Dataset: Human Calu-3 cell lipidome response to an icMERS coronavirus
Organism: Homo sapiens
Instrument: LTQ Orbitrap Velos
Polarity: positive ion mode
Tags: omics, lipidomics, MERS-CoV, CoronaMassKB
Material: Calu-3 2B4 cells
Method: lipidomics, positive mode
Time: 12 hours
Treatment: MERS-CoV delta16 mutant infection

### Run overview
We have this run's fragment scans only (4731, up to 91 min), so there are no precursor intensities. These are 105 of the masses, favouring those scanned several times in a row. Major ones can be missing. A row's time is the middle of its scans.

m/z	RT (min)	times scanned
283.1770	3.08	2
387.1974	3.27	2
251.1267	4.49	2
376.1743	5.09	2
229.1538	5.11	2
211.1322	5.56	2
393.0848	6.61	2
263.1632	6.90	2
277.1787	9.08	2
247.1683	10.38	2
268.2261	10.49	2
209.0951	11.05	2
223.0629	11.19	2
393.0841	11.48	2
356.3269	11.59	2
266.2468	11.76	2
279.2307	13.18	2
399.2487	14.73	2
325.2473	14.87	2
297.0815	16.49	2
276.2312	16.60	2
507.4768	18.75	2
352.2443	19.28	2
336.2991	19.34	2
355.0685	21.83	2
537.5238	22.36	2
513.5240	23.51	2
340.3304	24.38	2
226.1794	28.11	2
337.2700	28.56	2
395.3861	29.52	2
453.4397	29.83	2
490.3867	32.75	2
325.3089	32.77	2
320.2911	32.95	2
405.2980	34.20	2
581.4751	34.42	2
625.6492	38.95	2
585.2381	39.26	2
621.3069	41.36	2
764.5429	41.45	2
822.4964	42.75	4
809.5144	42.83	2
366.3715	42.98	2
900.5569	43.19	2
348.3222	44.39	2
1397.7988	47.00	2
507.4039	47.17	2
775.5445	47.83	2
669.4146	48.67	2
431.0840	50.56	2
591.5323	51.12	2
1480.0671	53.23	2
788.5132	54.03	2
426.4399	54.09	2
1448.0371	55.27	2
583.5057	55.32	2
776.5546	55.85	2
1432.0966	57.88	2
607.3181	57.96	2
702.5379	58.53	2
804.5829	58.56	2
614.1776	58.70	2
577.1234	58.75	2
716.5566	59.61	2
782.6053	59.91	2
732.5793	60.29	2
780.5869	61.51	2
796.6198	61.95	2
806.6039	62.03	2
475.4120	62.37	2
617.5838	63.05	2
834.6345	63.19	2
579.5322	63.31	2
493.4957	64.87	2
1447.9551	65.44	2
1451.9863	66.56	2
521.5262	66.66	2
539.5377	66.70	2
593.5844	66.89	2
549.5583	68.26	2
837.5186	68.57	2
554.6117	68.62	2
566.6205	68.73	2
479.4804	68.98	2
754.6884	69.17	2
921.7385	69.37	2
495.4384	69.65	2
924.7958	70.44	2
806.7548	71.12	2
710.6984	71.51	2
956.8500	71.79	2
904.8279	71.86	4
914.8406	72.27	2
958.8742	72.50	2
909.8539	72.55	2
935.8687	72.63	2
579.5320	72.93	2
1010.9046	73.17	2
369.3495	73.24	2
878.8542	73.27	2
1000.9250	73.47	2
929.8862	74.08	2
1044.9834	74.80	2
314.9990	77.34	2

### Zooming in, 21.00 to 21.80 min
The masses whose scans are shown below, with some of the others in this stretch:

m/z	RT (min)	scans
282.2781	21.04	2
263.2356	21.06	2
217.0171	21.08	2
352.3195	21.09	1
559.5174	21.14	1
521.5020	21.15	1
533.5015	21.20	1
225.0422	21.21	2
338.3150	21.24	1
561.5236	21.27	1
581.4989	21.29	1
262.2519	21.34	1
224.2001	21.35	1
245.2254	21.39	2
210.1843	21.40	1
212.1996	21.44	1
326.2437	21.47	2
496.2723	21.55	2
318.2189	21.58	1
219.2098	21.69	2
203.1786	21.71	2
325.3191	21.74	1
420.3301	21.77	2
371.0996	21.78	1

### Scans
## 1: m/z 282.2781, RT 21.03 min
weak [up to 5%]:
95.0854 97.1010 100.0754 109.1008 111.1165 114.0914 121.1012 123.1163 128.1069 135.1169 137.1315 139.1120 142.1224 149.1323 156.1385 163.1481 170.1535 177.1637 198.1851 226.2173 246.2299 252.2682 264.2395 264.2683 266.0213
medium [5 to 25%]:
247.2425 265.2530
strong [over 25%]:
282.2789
A weak lead: FA 18:1 amide, C18H35NO, [M+H]+.
Fragment ions: m/z 95.0854 C7H11+ | m/z 97.1010 C7H13+ | m/z 100.0754 C5H10NO+ | m/z 109.1008 C8H13+ | m/z 111.1165 C8H15+ | m/z 114.0914 C6H12NO+ | m/z 121.1012 C9H13+ | m/z 123.1163 C9H15+ | m/z 128.1069 C7H14NO+ | m/z 135.1169 C10H15+ | m/z 137.1315 C10H17+ | m/z 139.1120 C9H15O+ | m/z 142.1224 C8H16NO+ | m/z 149.1323 C11H17+ | m/z 156.1385 C9H18NO+ | m/z 170.1535 C10H20NO+ | m/z 198.1851 C12H24NO+ (C6H12 lost) | m/z 226.2173 C14H28NO+ (C4H8 lost) | m/z 247.2425 C18H31+ (H2O + NH3 lost) | m/z 252.2682 C17H34N+ (CH2O lost) | m/z 264.2683 C18H34N+ (H2O lost) | m/z 265.2530 C18H33O+ (NH3 lost) | m/z 282.2789 C18H36NO+ precursor

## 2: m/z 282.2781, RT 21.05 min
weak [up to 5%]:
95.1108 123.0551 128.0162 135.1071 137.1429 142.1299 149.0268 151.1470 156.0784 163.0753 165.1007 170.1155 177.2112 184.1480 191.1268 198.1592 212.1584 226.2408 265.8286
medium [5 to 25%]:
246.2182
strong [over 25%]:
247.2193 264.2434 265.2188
Composition C18H36NO+; not identified further. This scan alone may not settle the call. Some main peaks are unassigned, so the spectrum may be mixed.

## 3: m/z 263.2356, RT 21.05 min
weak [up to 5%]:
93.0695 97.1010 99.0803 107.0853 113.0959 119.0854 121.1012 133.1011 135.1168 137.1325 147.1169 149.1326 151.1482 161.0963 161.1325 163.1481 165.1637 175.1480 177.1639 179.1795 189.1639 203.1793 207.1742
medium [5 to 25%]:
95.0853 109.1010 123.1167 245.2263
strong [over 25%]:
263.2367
Composition C18H31O+; not identified further. Class: Fatty Acyls.
Fragment ions: m/z 93.0695 C7H9+ | m/z 95.0853 C7H11+ | m/z 97.1010 C7H13+ | m/z 99.0803 C6H11O+ | m/z 107.0853 C8H11+ | m/z 109.1010 C8H13+ | m/z 113.0959 C7H13O+ | m/z 119.0854 C9H11+ | m/z 121.1012 C9H13+ | m/z 123.1167 C9H15+ | m/z 133.1011 C10H13+ | m/z 135.1168 C10H15+ | m/z 137.1325 C10H17+ | m/z 147.1169 C11H15+ | m/z 149.1326 C11H17+ | m/z 151.1482 C11H19+ | m/z 161.1325 C12H17+ | m/z 163.1481 C12H19+ | m/z 165.1637 C12H21+ (C6H10O lost) | m/z 175.1480 C13H19+ (C5H12O lost) | m/z 177.1639 C13H21+ (C5H10O lost) | m/z 179.1795 C13H23+ (C5H8O lost) | m/z 189.1639 C14H21+ (C4H10O lost) | m/z 203.1793 C15H23+ (C3H8O lost) | m/z 207.1742 C14H23O+ (C4H8 lost) | m/z 245.2263 C18H29+ (H2O lost) | m/z 263.2367 C18H31O+ precursor

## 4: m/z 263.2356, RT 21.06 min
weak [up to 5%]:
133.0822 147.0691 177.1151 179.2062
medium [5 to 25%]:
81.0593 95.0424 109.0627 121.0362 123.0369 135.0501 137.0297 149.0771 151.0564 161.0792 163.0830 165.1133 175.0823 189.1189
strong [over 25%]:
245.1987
Composition C18H31O+; not identified further. This scan alone may not settle the call. Some main peaks are unassigned, so the spectrum may be mixed.

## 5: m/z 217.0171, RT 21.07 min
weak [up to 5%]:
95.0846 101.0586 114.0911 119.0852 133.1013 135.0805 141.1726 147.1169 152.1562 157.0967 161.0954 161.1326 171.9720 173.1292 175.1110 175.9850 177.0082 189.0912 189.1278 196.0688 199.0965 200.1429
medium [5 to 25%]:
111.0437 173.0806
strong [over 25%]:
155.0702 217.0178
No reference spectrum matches. No confident formula.

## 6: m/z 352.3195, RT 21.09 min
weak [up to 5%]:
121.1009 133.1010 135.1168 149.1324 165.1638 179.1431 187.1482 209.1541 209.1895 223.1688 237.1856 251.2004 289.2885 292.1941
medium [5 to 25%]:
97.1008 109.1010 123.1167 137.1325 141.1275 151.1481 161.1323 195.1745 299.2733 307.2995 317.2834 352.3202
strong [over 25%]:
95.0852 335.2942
Composition C22H42NO2+; not identified further.
Fragment ions: m/z 95.0852 C7H11+ | m/z 97.1008 C7H13+ | m/z 109.1010 C8H13+ | m/z 121.1009 C9H13+ | m/z 123.1167 C9H15+ | m/z 135.1168 C10H15+ | m/z 137.1325 C10H17+ | m/z 141.1275 C9H17O+ | m/z 151.1481 C11H19+ | m/z 161.1323 C12H17+ | m/z 195.1745 C13H23O+ | m/z 251.2004 C16H27O2+ | m/z 299.2733 C22H35+ (2 H2O + NH3 lost) | m/z 307.2995 C21H39O+ (CH3NO lost) | m/z 317.2834 C22H37O+ (H2O + NH3 lost) | m/z 335.2942 C22H39O2+ (NH3 lost) | m/z 352.3202 C22H42NO2+ precursor

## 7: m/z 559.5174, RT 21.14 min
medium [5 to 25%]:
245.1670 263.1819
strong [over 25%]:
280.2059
Composition C36H67N2O2+; not identified further. This scan alone may not settle the call.
Fragment ions: m/z 280.2059 C20H26N+

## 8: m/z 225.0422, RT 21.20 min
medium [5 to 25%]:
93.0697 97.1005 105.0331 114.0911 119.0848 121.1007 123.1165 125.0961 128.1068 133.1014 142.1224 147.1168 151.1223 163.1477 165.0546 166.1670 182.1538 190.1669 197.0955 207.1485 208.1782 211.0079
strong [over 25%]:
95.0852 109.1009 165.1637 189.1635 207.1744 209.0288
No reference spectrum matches. No confident formula. Small ions: 93.0697 C7H9+.

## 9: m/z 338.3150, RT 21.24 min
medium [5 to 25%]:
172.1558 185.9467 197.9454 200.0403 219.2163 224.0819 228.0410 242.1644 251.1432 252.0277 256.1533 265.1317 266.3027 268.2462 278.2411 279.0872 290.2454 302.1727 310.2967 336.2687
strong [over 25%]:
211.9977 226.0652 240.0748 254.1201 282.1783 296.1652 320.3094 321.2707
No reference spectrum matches. No confident formula.

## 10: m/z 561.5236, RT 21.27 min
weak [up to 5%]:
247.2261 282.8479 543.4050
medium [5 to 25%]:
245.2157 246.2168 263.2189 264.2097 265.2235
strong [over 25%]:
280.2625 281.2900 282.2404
Tentative composition C36H67N2O2+. The selected precursor is its M+2 isotope peak.

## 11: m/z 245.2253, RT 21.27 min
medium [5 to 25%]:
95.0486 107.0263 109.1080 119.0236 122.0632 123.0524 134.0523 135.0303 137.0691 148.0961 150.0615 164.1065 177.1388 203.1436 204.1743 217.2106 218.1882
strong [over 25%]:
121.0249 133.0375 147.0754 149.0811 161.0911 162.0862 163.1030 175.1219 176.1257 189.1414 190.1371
Tentative composition C18H29+. Another ion of the same compound would help confirm this. Some main peaks are unassigned, so the spectrum may be mixed.

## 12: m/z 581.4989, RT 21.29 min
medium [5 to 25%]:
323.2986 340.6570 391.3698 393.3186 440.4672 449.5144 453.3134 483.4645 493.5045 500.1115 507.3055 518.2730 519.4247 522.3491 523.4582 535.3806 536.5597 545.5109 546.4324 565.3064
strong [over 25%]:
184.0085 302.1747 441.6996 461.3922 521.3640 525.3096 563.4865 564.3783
Tentative composition C36H66N2NaO2+. Another ion of the same compound would help confirm this.

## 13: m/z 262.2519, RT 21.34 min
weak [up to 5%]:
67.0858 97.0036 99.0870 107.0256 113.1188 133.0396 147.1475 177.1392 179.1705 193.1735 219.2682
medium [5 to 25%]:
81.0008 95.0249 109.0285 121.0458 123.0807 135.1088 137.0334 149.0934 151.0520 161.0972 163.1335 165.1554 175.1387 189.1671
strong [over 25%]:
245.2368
Composition C18H32N+; not identified further. This scan alone may not settle the call. Some main peaks are unassigned, so the spectrum may be mixed.

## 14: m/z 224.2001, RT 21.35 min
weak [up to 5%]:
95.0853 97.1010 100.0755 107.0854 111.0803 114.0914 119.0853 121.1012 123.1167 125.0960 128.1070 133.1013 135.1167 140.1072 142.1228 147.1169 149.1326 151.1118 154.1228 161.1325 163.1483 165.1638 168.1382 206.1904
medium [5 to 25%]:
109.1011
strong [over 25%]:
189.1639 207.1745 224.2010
A weak lead: FA 14:2 amide, C14H25NO, [M+H]+.
Fragment ions: m/z 95.0853 C7H11+ | m/z 109.1011 C8H13+ | m/z 114.0914 C6H12NO+ | m/z 123.1167 C9H15+ | m/z 128.1070 C7H14NO+ (C7H12 lost) | m/z 142.1228 C8H16NO+ (C6H10 lost) | m/z 147.1169 C11H15+ | m/z 165.1638 C12H21+ (C2H5NO lost) | m/z 189.1639 C14H21+ (H2O + NH3 lost) | m/z 207.1745 C14H23O+ (NH3 lost) | m/z 224.2010 C14H26NO+ precursor

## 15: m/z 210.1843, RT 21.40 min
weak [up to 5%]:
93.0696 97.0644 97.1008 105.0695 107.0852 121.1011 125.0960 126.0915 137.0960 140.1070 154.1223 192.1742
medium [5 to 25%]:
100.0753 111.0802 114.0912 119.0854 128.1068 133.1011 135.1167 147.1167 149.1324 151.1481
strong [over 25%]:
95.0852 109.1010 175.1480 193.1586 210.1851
Composition C13H24NO+; not identified further.
Fragment ions: m/z 93.0696 C7H9+ | m/z 95.0852 C7H11+ | m/z 97.0644 C6H9O+ | m/z 97.1008 C7H13+ | m/z 100.0753 C5H10NO+ | m/z 105.0695 C8H9+ | m/z 107.0852 C8H11+ | m/z 109.1010 C8H13+ | m/z 111.0802 C7H11O+ (C6H13N lost) | m/z 114.0912 C6H12NO+ (C7H12 lost) | m/z 121.1011 C9H13+ (C4H11NO lost) | m/z 128.1068 C7H14NO+ (C6H10 lost) | m/z 133.1011 C10H13+ | m/z 135.1167 C10H15+ (C3H9NO lost) | m/z 137.0960 C9H13O+ (C4H11N lost) | m/z 147.1167 C11H15+ | m/z 149.1324 C11H17+ (C2H7NO lost) | m/z 151.1481 C11H19+ (C2H5NO lost) | m/z 175.1480 C13H19+ (H2O + NH3 lost) | m/z 193.1586 C13H21O+ (NH3 lost) | m/z 210.1851 C13H24NO+ precursor

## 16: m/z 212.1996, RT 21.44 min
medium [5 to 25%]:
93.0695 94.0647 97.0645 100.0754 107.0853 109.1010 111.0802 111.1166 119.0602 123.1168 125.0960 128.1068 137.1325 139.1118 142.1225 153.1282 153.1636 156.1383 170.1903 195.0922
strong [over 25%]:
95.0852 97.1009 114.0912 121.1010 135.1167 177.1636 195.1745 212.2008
Composition C13H26NO+; not identified further.
Fragment ions: m/z 93.0695 C7H9+ | m/z 94.0647 C6H8N+ | m/z 95.0852 C7H11+ | m/z 97.0645 C6H9O+ | m/z 97.1009 C7H13+ | m/z 100.0754 C5H10NO+ | m/z 107.0853 C8H11+ | m/z 109.1010 C8H13+ | m/z 111.0802 C7H11O+ | m/z 111.1166 C8H15+ | m/z 114.0912 C6H12NO+ (C7H14 lost) | m/z 123.1168 C9H15+ (C4H11NO lost) | m/z 125.0960 C8H13O+ (C5H13N lost) | m/z 128.1068 C7H14NO+ (C6H12 lost) | m/z 135.1167 C10H15+ | m/z 137.1325 C10H17+ (C3H9NO lost) | m/z 139.1118 C9H15O+ (C4H11N lost) | m/z 142.1225 C8H16NO+ (C5H10 lost) | m/z 153.1282 C10H17O+ (C3H9N lost) | m/z 153.1636 C11H21+ (C2H5NO lost) | m/z 156.1383 C9H18NO+ (C4H8 lost) | m/z 170.1903 C11H24N+ (C2H2O lost) | m/z 177.1636 C13H21+ (H2O + NH3 lost) | m/z 195.1745 C13H23O+ (NH3 lost) | m/z 212.2008 C13H26NO+ precursor

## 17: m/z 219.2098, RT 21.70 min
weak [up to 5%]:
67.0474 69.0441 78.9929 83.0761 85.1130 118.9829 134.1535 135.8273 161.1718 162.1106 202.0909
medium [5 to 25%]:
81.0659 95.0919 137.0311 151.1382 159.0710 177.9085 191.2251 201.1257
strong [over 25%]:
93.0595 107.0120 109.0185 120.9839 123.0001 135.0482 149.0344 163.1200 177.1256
Composition C16H27+; not identified further. This scan alone may not settle the call. Some main peaks are unassigned, so the spectrum may be mixed.

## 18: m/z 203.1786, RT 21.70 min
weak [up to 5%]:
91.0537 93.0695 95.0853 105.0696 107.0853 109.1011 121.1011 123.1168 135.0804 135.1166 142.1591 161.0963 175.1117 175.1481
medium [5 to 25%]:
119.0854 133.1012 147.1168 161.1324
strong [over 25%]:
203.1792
Composition C15H23+; not identified further.
Fragment ions: m/z 91.0537 C7H7+ | m/z 93.0695 C7H9+ | m/z 95.0853 C7H11+ | m/z 105.0696 C8H9+ (C7H14 lost) | m/z 107.0853 C8H11+ (C7H12 lost) | m/z 109.1011 C8H13+ (C7H10 lost) | m/z 119.0854 C9H11+ (C6H12 lost) | m/z 121.1011 C9H13+ (C6H10 lost) | m/z 123.1168 C9H15+ (C6H8 lost) | m/z 133.1012 C10H13+ (C5H10 lost) | m/z 135.1166 C10H15+ (C5H8 lost) | m/z 147.1168 C11H15+ (C4H8 lost) | m/z 161.1324 C12H17+ (C3H6 lost) | m/z 175.1481 C13H19+ (C2H4 lost) | m/z 203.1792 C15H23+ precursor

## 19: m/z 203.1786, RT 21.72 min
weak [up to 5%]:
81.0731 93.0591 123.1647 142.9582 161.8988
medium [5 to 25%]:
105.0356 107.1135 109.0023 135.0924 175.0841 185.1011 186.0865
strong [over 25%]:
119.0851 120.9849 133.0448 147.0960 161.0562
Composition C15H23+; not identified further. This scan alone may not settle the call. Some main peaks are unassigned, so the spectrum may be mixed.

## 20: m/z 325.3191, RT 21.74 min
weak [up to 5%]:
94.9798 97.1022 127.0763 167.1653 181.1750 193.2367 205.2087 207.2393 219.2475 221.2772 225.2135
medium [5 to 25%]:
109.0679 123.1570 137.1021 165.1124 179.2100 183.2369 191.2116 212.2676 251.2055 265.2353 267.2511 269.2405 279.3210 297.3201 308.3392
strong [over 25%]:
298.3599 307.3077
Tentative composition C20H41N2O+. This scan alone may not settle the call. Some main peaks are unassigned, so the spectrum may be mixed.

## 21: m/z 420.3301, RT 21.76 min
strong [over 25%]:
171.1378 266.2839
Tentative composition C22H46NO6+.
Fragment ions: m/z 171.1378 C10H19O2+ | m/z 266.2839 C18H36N+

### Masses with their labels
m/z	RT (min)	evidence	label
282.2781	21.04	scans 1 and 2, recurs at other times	tentatively FA 18:1 amide, C18H35NO [M+H]+, usually a lab contaminant (perhaps background, or a peak's tail)
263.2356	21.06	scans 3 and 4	C18H31O+
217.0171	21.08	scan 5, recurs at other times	unlabelled (perhaps background, or a peak's tail)
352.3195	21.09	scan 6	C22H42NO2+
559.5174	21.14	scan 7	probably C36H67N2O2+
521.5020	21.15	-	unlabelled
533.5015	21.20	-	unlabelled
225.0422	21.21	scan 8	unlabelled
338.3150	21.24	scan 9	unlabelled
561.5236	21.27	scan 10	perhaps an isotope peak of C36H67N2O2+
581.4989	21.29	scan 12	tentatively C36H66N2NaO2+
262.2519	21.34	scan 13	probably C18H32N+ (the spectrum may be mixed)
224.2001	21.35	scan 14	tentatively FA 14:2 amide, C14H25NO [M+H]+
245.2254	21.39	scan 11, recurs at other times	tentatively C18H29+ (the spectrum may be mixed) (perhaps background, or a peak's tail)
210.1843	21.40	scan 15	C13H24NO+
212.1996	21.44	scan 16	C13H26NO+
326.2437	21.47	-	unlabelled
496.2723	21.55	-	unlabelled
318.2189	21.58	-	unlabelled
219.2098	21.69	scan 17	probably C16H27+ (the spectrum may be mixed)
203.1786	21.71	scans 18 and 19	C15H23+
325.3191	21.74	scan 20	tentatively C20H41N2O+ (the spectrum may be mixed)
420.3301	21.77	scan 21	tentatively C22H46NO6+
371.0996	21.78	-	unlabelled